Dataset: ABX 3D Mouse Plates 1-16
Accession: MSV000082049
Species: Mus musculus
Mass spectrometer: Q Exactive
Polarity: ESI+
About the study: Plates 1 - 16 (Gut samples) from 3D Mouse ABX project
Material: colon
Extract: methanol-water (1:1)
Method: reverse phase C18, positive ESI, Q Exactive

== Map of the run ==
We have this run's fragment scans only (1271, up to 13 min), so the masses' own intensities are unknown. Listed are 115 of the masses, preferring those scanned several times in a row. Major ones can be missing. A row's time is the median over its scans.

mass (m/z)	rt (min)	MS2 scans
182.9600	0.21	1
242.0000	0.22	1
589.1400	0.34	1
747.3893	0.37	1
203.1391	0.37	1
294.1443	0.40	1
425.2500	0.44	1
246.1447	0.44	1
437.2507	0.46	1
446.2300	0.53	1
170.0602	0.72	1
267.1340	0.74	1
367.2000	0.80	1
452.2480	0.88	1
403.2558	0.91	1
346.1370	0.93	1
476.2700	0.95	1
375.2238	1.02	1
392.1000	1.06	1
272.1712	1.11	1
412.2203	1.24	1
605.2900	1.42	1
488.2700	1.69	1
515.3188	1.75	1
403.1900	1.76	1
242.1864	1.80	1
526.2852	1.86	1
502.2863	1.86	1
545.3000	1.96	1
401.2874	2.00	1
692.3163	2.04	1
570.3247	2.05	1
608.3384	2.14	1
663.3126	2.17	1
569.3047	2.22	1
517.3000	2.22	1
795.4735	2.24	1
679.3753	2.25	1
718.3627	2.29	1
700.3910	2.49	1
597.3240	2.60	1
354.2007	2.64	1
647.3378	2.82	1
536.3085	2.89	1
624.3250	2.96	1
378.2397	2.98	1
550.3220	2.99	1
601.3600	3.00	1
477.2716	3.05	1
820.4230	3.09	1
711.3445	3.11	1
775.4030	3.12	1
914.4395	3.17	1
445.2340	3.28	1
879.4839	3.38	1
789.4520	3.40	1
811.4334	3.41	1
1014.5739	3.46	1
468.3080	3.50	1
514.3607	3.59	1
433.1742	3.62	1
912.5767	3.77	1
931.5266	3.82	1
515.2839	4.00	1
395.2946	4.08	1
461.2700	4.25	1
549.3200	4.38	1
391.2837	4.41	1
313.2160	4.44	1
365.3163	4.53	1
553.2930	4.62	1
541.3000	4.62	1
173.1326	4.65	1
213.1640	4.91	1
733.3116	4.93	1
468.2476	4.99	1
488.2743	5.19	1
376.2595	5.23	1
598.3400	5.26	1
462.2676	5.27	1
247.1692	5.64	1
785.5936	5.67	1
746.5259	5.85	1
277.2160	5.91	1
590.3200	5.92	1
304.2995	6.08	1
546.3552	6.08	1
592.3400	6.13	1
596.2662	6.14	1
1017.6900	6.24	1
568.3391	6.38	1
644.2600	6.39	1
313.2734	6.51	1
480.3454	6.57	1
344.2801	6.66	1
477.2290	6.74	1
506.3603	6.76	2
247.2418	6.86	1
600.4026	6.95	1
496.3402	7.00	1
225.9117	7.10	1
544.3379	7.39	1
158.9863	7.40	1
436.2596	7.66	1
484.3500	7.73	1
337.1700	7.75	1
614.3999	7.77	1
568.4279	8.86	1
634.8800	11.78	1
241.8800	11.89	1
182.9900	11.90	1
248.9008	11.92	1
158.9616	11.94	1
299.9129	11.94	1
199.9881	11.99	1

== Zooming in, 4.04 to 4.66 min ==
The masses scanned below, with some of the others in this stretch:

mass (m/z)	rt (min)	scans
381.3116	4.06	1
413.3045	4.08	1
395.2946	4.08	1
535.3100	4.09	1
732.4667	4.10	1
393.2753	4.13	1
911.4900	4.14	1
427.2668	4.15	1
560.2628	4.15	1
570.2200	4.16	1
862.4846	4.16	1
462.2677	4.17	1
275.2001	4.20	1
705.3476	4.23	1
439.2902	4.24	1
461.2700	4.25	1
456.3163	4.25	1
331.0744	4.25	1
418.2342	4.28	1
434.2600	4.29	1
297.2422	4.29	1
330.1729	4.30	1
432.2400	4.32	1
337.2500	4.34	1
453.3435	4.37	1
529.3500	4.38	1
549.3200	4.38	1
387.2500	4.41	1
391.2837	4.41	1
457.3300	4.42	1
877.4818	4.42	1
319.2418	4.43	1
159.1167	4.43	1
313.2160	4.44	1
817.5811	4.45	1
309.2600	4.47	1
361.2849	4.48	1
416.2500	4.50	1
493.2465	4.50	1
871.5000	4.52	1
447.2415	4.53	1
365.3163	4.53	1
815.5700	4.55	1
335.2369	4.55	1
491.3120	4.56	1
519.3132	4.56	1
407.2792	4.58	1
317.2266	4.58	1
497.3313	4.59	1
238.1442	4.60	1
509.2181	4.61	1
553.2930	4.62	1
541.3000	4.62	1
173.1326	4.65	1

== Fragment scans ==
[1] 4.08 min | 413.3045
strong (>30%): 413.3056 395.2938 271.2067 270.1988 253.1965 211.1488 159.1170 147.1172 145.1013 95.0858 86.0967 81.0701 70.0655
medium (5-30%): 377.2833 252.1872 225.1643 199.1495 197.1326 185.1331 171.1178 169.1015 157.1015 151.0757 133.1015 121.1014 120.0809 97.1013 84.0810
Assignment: Precursor loses H2O to 395.2938, 2 H2O to 377.2833. By mass alone: 171.1178 C13H15+, 169.1015 C13H13+, 159.1170 C12H15+, 157.1015 C12H13+, 147.1172 C11H15+, 145.1013 C11H13+, 133.1015 C10H13+, 121.1014 C9H13+, 120.0809 C8H10N+, 97.1013 C7H13+, 95.0858 C7H11+, 86.0967 C5H12N+, 84.0810 C5H10N+, 81.0701 C6H9+, 70.0655 C4H8N+. Tentative formulas, best first: C21H42N4O2P+ 0.48. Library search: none.

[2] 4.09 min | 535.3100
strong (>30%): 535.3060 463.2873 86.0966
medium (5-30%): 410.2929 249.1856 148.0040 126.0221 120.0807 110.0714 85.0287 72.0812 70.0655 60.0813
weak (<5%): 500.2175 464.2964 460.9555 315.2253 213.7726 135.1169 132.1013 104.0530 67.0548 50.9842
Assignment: By mass alone: 135.1169 C10H15+, 120.0807 C8H10N+, 110.0714 C5H8N3+, 86.0966 C5H12N+, 85.0287 C4H5O2+, 72.0812 C4H10N+, 70.0655 C4H8N+, 67.0548 C5H7+, 60.0813 C3H10N+. Formula: undetermined. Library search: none.

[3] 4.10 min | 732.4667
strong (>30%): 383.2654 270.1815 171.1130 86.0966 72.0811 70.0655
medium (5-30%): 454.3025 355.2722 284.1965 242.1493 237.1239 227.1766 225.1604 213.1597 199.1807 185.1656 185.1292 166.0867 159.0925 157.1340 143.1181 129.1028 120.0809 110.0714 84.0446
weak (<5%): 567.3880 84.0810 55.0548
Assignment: By mass alone: 159.0925 C10H11N2+, 157.1340 C8H17N2O+, 143.1181 C7H15N2O+, 129.1028 C6H13N2O+, 120.0809 C8H10N+, 110.0714 C5H8N3+, 86.0966 C5H12N+, 84.0446 C4H6NO+, 72.0811 C4H10N+, 70.0655 C4H8N+. Formula: undetermined. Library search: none.

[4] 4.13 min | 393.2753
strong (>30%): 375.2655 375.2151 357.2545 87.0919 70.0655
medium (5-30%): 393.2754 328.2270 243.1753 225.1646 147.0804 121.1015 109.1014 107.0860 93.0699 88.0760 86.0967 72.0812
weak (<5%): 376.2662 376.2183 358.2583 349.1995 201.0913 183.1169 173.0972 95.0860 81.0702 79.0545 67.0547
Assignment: Likely formula C22H36N2O4 ([M+H]+, ion C22H37N2O4+).
Assigned peaks: 67.0547 C5H7+; 70.0655 C4H8N+; 72.0812 C4H10N+; 79.0545 C6H7+; 81.0702 C6H9+; 86.0967 C5H12N+; 87.0919 C4H11N2+; 88.0760 C4H10NO+; 93.0699 C7H9+; 107.0860 C8H11+; 109.1014 C8H13+; 121.1015 C9H13+; 147.0804 C10H11O+; 243.1753 C17H23O+ loss of C5H14N2O3; 328.2270 C21H30NO2+; 357.2545 C22H33N2O2+ loss of 2 H2O; 375.2655 C22H35N2O3+ loss of H2O; 393.2754 precursor

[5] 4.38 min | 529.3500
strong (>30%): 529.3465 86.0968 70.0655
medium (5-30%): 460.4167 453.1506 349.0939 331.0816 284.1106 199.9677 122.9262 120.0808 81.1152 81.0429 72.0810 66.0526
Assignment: By mass alone: 120.0808 C8H10N+, 86.0968 C5H12N+, 72.0810 C4H10N+, 70.0655 C4H8N+. Formula: undetermined. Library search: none.

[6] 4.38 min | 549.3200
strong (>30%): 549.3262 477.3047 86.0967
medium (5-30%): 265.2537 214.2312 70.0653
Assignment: By mass alone: 86.0967 C5H12N+, 70.0653 C4H8N+. Formula: undetermined. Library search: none.

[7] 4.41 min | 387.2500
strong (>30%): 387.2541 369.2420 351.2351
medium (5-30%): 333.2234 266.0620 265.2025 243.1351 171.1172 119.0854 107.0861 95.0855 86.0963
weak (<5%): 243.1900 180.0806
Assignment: By mass alone: 171.1172 C13H15+, 119.0854 C9H11+, 107.0861 C8H11+, 95.0855 C7H11+, 86.0963 C5H12N+. Formula: undetermined. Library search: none.

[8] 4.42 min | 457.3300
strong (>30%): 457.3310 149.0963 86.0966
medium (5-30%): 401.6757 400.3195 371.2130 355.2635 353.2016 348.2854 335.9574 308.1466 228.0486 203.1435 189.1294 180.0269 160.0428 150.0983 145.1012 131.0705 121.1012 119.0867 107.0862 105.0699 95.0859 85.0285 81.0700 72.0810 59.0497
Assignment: By mass alone: 149.0963 C10H13O+, 145.1012 C11H13+, 131.0705 C6H11O3+, 121.1012 C9H13+, 107.0862 C8H11+, 105.0699 C8H9+, 95.0859 C7H11+, 86.0966 C5H12N+, 85.0285 C4H5O2+, 81.0700 C6H9+, 72.0810 C4H10N+, 59.0497 C3H7O+. Formula: undetermined. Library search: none.

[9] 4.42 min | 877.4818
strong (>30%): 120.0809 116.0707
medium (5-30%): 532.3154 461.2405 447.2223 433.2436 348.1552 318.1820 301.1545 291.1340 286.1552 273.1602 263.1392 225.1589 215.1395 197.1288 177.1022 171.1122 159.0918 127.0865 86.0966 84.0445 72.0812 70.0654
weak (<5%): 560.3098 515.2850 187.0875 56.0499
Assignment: By mass alone: 159.0918 C10H11N2+, 120.0809 C8H10N+, 116.0707 C5H10NO2+, 86.0966 C5H12N+, 84.0445 C4H6NO+, 72.0812 C4H10N+, 70.0654 C4H8N+. Formula: undetermined. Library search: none.

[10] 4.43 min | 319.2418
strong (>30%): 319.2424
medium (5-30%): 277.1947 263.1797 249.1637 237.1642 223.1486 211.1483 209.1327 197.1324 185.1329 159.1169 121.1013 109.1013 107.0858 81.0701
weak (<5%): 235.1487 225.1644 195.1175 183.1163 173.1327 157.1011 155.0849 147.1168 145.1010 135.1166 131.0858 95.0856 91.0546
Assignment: Tentative composition C24H31+. This scan alone may not settle the call.
Assigned peaks: 81.0701 C6H9+; 91.0546 C7H7+; 95.0856 C7H11+; 107.0858 C8H11+; 109.1013 C8H13+; 121.1013 C9H13+ loss of C15H18; 131.0858 C10H11+ loss of C14H20; 135.1166 C10H15+ loss of C14H16; 145.1010 C11H13+ loss of C13H18; 147.1168 C11H15+ loss of C13H16; 155.0849 C12H11+ loss of C12H20; 157.1011 C12H13+ loss of C12H18; 159.1169 C12H15+ loss of C12H16; 173.1327 C13H17+ loss of C11H14; 183.1163 C14H15+ loss of C10H16; 185.1329 C14H17+ loss of C10H14; 195.1175 C15H15+ loss of C9H16; 197.1324 C15H17+ loss of C9H14; 209.1327 C16H17+ loss of C8H14; 211.1483 C16H19+ loss of C8H12; 223.1486 C17H19+ loss of C7H12; 225.1644 C17H21+ loss of C7H10; 235.1487 C18H19+ loss of C6H12; 237.1642 C18H21+ loss of C6H10; 249.1637 C19H21+ loss of C5H10; 263.1797 C20H23+ loss of C4H8; 277.1947 C21H25+ loss of C3H6; 319.2424 precursor

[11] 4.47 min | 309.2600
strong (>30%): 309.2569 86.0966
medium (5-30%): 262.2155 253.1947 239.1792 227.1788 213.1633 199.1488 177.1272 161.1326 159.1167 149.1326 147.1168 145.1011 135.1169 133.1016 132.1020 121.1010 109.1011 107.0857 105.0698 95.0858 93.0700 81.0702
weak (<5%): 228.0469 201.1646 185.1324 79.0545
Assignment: By mass alone: 149.1326 C11H17+, 135.1169 C10H15+, 133.1016 C10H13+, 121.1010 C9H13+, 109.1011 C8H13+, 107.0857 C8H11+, 105.0698 C8H9+, 95.0858 C7H11+, 93.0700 C7H9+, 86.0966 C5H12N+, 81.0702 C6H9+, 79.0545 C6H7+. Formula: undetermined. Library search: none.

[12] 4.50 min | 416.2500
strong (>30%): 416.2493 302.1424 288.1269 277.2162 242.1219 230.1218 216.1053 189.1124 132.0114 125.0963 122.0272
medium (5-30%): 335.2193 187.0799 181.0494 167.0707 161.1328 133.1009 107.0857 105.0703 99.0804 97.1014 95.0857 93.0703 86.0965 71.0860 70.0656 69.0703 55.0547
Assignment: By mass alone: 161.1328 C12H17+, 133.1009 C10H13+, 125.0963 C8H13O+, 107.0857 C8H11+, 105.0703 C8H9+, 97.1014 C7H13+, 95.0857 C7H11+, 93.0703 C7H9+, 86.0965 C5H12N+, 71.0860 C5H11+, 70.0656 C4H8N+, 69.0703 C5H9+, 55.0547 C4H7+. Formula: undetermined. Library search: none.

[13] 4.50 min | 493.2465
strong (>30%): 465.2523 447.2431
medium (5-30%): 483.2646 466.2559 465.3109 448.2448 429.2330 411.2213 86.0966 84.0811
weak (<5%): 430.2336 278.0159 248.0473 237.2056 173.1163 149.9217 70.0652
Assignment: Precursor loses CO to 465.2523, CH2O2 to 447.2431. By mass alone: 86.0966 C5H12N+, 84.0811 C5H10N+. Tentative formulas, best first: C30H34N2NaO3+ 0.13. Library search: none.

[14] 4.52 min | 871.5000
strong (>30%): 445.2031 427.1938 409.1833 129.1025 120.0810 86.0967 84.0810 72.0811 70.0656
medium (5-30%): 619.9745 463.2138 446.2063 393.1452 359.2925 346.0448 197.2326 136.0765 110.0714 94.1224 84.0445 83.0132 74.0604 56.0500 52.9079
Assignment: By mass alone: 136.0765 C8H10NO+, 129.1025 C6H13N2O+, 120.0810 C8H10N+, 110.0714 C5H8N3+, 86.0967 C5H12N+, 84.0810 C5H10N+, 84.0445 C4H6NO+, 83.0132 C4H3O2+, 74.0604 C3H8NO+, 72.0811 C4H10N+, 70.0656 C4H8N+, 56.0500 C3H6N+. Formula: undetermined. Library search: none.

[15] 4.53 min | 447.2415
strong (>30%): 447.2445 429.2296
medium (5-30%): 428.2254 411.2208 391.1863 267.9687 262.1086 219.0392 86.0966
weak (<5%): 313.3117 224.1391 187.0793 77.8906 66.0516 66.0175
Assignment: Precursor loses 2 H2O to 411.2208. By mass alone: 86.0966 C5H12N+. Formula: undetermined. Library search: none.

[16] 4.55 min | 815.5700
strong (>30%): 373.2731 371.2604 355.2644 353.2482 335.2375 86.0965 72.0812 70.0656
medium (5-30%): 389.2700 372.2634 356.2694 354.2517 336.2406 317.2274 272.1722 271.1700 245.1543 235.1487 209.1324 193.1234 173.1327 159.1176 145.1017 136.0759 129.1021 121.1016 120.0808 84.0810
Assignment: By mass alone: 173.1327 C13H17+, 159.1176 C12H15+, 145.1017 C11H13+, 136.0759 C8H10NO+, 121.1016 C9H13+, 120.0808 C8H10N+, 86.0965 C5H12N+, 84.0810 C5H10N+, 72.0812 C4H10N+, 70.0656 C4H8N+. Formula: undetermined. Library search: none.

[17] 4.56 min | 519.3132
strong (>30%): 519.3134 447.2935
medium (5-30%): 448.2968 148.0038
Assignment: [M+Na]+ of C24H48O10; best candidate, uncertain: CCCCCCCOCCOCCOCCOCCOCCOCCOCCOCCC(=O)O. This scan alone may not settle the call.
Ranked candidates for C24H48O10 [M+Na]+: CCCCCCCOCCOCCOCCOCCOCCOCCOCCOCCC(=O)O: 58%; not listed: 42%
Assigned peaks: 447.2935 C21H44NaO8+ loss of C3H4O2; 519.3134 precursor

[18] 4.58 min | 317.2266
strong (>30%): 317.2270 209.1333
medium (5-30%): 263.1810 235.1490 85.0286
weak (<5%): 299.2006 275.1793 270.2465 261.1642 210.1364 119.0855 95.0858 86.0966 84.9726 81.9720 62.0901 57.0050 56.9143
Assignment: Tentative composition C24H29+.
Assigned peaks: 95.0858 C7H11+; 119.0855 C9H11+ loss of C15H18; 209.1333 C16H17+ loss of C8H12; 235.1490 C18H19+ loss of C6H10; 261.1642 C20H21+ loss of C4H8; 263.1810 C20H23+ loss of C4H6; 275.1793 C21H23+ loss of C3H6; 317.2270 precursor

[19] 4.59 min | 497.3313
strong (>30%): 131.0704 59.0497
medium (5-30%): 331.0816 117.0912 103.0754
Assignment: Appears at about the same time as scan 17, and the two masses fit one molecule, C24H48O10, as [M+Na]+ there and [M+H]+ here. That would make the ion C24H49O10+.
Ranked candidates for C24H48O10 [M+H]+: CC(O)COC(C)COC(C)COC(C)COC(C)COC(C)COC(C)COC(C)C(=O)O (in silico): 18%; CC(O)COC(C)COC(C)COC(C)C(=O)OC(C)COC(C)COC(C)COC(C)CO: 5%; CC(O)COC(C)COC(C)COC(C)COC(C)COC(C)COC(C)COCCC(=O)O: 4%; not listed: 73%
Assigned peaks: 59.0497 C3H7O+; 103.0754 C5H11O2+; 117.0912 C6H13O2+; 131.0704 C6H11O3+

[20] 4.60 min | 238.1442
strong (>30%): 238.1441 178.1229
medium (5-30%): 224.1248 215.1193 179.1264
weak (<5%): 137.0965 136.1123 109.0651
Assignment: Likely formula C13H19NO3 ([M+H]+, ion C13H20NO3+).
Assigned peaks: 136.1123 C9H14N+ loss of C4H6O3; 178.1229 C11H16NO+ loss of C2H4O2; 238.1441 precursor

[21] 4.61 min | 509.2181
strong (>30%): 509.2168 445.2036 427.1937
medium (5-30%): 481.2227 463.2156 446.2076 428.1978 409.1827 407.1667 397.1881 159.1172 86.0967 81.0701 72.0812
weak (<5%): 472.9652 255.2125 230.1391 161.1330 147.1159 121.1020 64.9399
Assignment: Precursor loses CH2O2 + H2O to 445.2036. By mass alone: 159.1172 C12H15+, 86.0967 C5H12N+, 81.0701 C6H9+, 72.0812 C4H10N+. Tentative formulas, best first: C30H29N4O4+ 0.27. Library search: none.

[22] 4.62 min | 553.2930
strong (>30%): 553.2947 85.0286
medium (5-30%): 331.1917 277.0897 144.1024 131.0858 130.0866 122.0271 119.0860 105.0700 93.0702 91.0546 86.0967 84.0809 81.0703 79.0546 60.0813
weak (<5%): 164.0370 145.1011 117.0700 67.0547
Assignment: By mass alone: 144.1024 C7H14NO2+, 131.0858 C10H11+, 130.0866 C6H12NO2+, 119.0860 C9H11+, 105.0700 C8H9+, 93.0702 C7H9+, 91.0546 C7H7+, 86.0967 C5H12N+, 85.0286 C4H5O2+, 84.0809 C5H10N+, 81.0703 C6H9+, 79.0546 C6H7+, 60.0813 C3H10N+. Tentative formulas, best first: C28H45N2O7S+ 0.08. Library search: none.

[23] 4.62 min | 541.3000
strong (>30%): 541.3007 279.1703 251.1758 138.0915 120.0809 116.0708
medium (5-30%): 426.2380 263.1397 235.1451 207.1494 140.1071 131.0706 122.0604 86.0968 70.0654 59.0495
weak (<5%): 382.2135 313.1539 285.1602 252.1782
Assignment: Likely formula C29H40N4O6 ([M+H]+, ion C29H41N4O6+).
Assigned peaks: 59.0495 C3H7O+; 70.0654 C4H8N+; 86.0968 C5H12N+; 116.0708 C5H10NO2+; 120.0809 C8H10N+; 122.0604 C7H8NO+; 131.0706 C6H11O3+; 138.0915 C8H12NO+; 140.1071 C8H14NO+; 207.1494 C12H19N2O+; 235.1451 C13H19N2O2+; 251.1758 C14H23N2O2+; 263.1397 C14H19N2O3+; 279.1703 C15H23N2O3+; 426.2380 C24H32N3O4+ loss of C5H9NO2; 541.3007 precursor

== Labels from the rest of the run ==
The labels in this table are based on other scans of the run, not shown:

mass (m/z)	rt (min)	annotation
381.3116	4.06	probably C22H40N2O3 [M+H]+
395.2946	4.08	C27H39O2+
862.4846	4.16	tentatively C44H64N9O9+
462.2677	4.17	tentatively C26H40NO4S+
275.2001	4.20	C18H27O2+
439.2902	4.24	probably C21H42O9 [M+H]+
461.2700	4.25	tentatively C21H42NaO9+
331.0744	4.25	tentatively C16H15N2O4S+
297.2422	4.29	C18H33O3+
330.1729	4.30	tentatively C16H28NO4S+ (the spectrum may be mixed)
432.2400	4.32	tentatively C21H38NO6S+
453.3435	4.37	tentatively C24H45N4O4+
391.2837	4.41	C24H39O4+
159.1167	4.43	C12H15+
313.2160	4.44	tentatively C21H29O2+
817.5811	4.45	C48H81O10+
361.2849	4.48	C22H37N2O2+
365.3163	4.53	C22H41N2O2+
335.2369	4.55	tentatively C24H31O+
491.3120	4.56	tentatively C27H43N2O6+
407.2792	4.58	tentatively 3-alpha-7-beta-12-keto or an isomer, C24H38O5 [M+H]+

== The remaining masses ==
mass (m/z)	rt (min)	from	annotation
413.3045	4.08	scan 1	unknown
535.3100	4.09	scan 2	unknown
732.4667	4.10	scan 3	unknown
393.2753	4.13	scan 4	probably C22H36N2O4 [M+H]+
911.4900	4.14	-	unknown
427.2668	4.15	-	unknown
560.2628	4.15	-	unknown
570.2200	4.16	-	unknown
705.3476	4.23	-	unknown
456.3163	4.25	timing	probably [M+NH4]+ of the molecule that gives 439.2902 (C21H42O9)
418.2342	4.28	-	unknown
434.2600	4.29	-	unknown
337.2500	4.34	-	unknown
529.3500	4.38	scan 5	unknown
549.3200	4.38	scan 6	unknown
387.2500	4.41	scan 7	unknown
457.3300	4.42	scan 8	unknown
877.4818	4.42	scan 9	unknown
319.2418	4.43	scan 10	tentatively C24H31+
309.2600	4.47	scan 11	unknown
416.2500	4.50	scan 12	unknown
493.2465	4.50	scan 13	unknown
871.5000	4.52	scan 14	unknown
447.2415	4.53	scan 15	unknown
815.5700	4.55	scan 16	unknown
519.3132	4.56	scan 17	tentatively CCCCCCCOCCOCCOCCOCCOCCOCCOCCOCCC(=O)O, C24H48O10 [M+Na]+, usually a lab contaminant
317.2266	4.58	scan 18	tentatively C24H29+
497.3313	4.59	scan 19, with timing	probably [M+H]+ of the molecule that gives 519.3132 (tentatively CCCCCCCOCCOCCOCCOCCOCCOCCOCCOCCC(=O)O), usually a lab contaminant
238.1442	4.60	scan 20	probably C13H19NO3 [M+H]+
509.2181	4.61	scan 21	unknown
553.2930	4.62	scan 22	unknown
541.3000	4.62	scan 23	probably C29H40N4O6 [M+H]+
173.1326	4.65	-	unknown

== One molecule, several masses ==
- At 4.24 min, 2 masses probably come from one molecule, C21H42O9: 439.2902 [M+H]+ and 456.3163 [M+NH4]+.
- At 4.56 min, 2 masses probably come from one molecule, tentatively CCCCCCCOCCOCCOCCOCCOCCOCCOCCOCCC(=O)O (C24H48O10), usually a lab contaminant: 519.3132 [M+Na]+ and 497.3313 [M+H]+.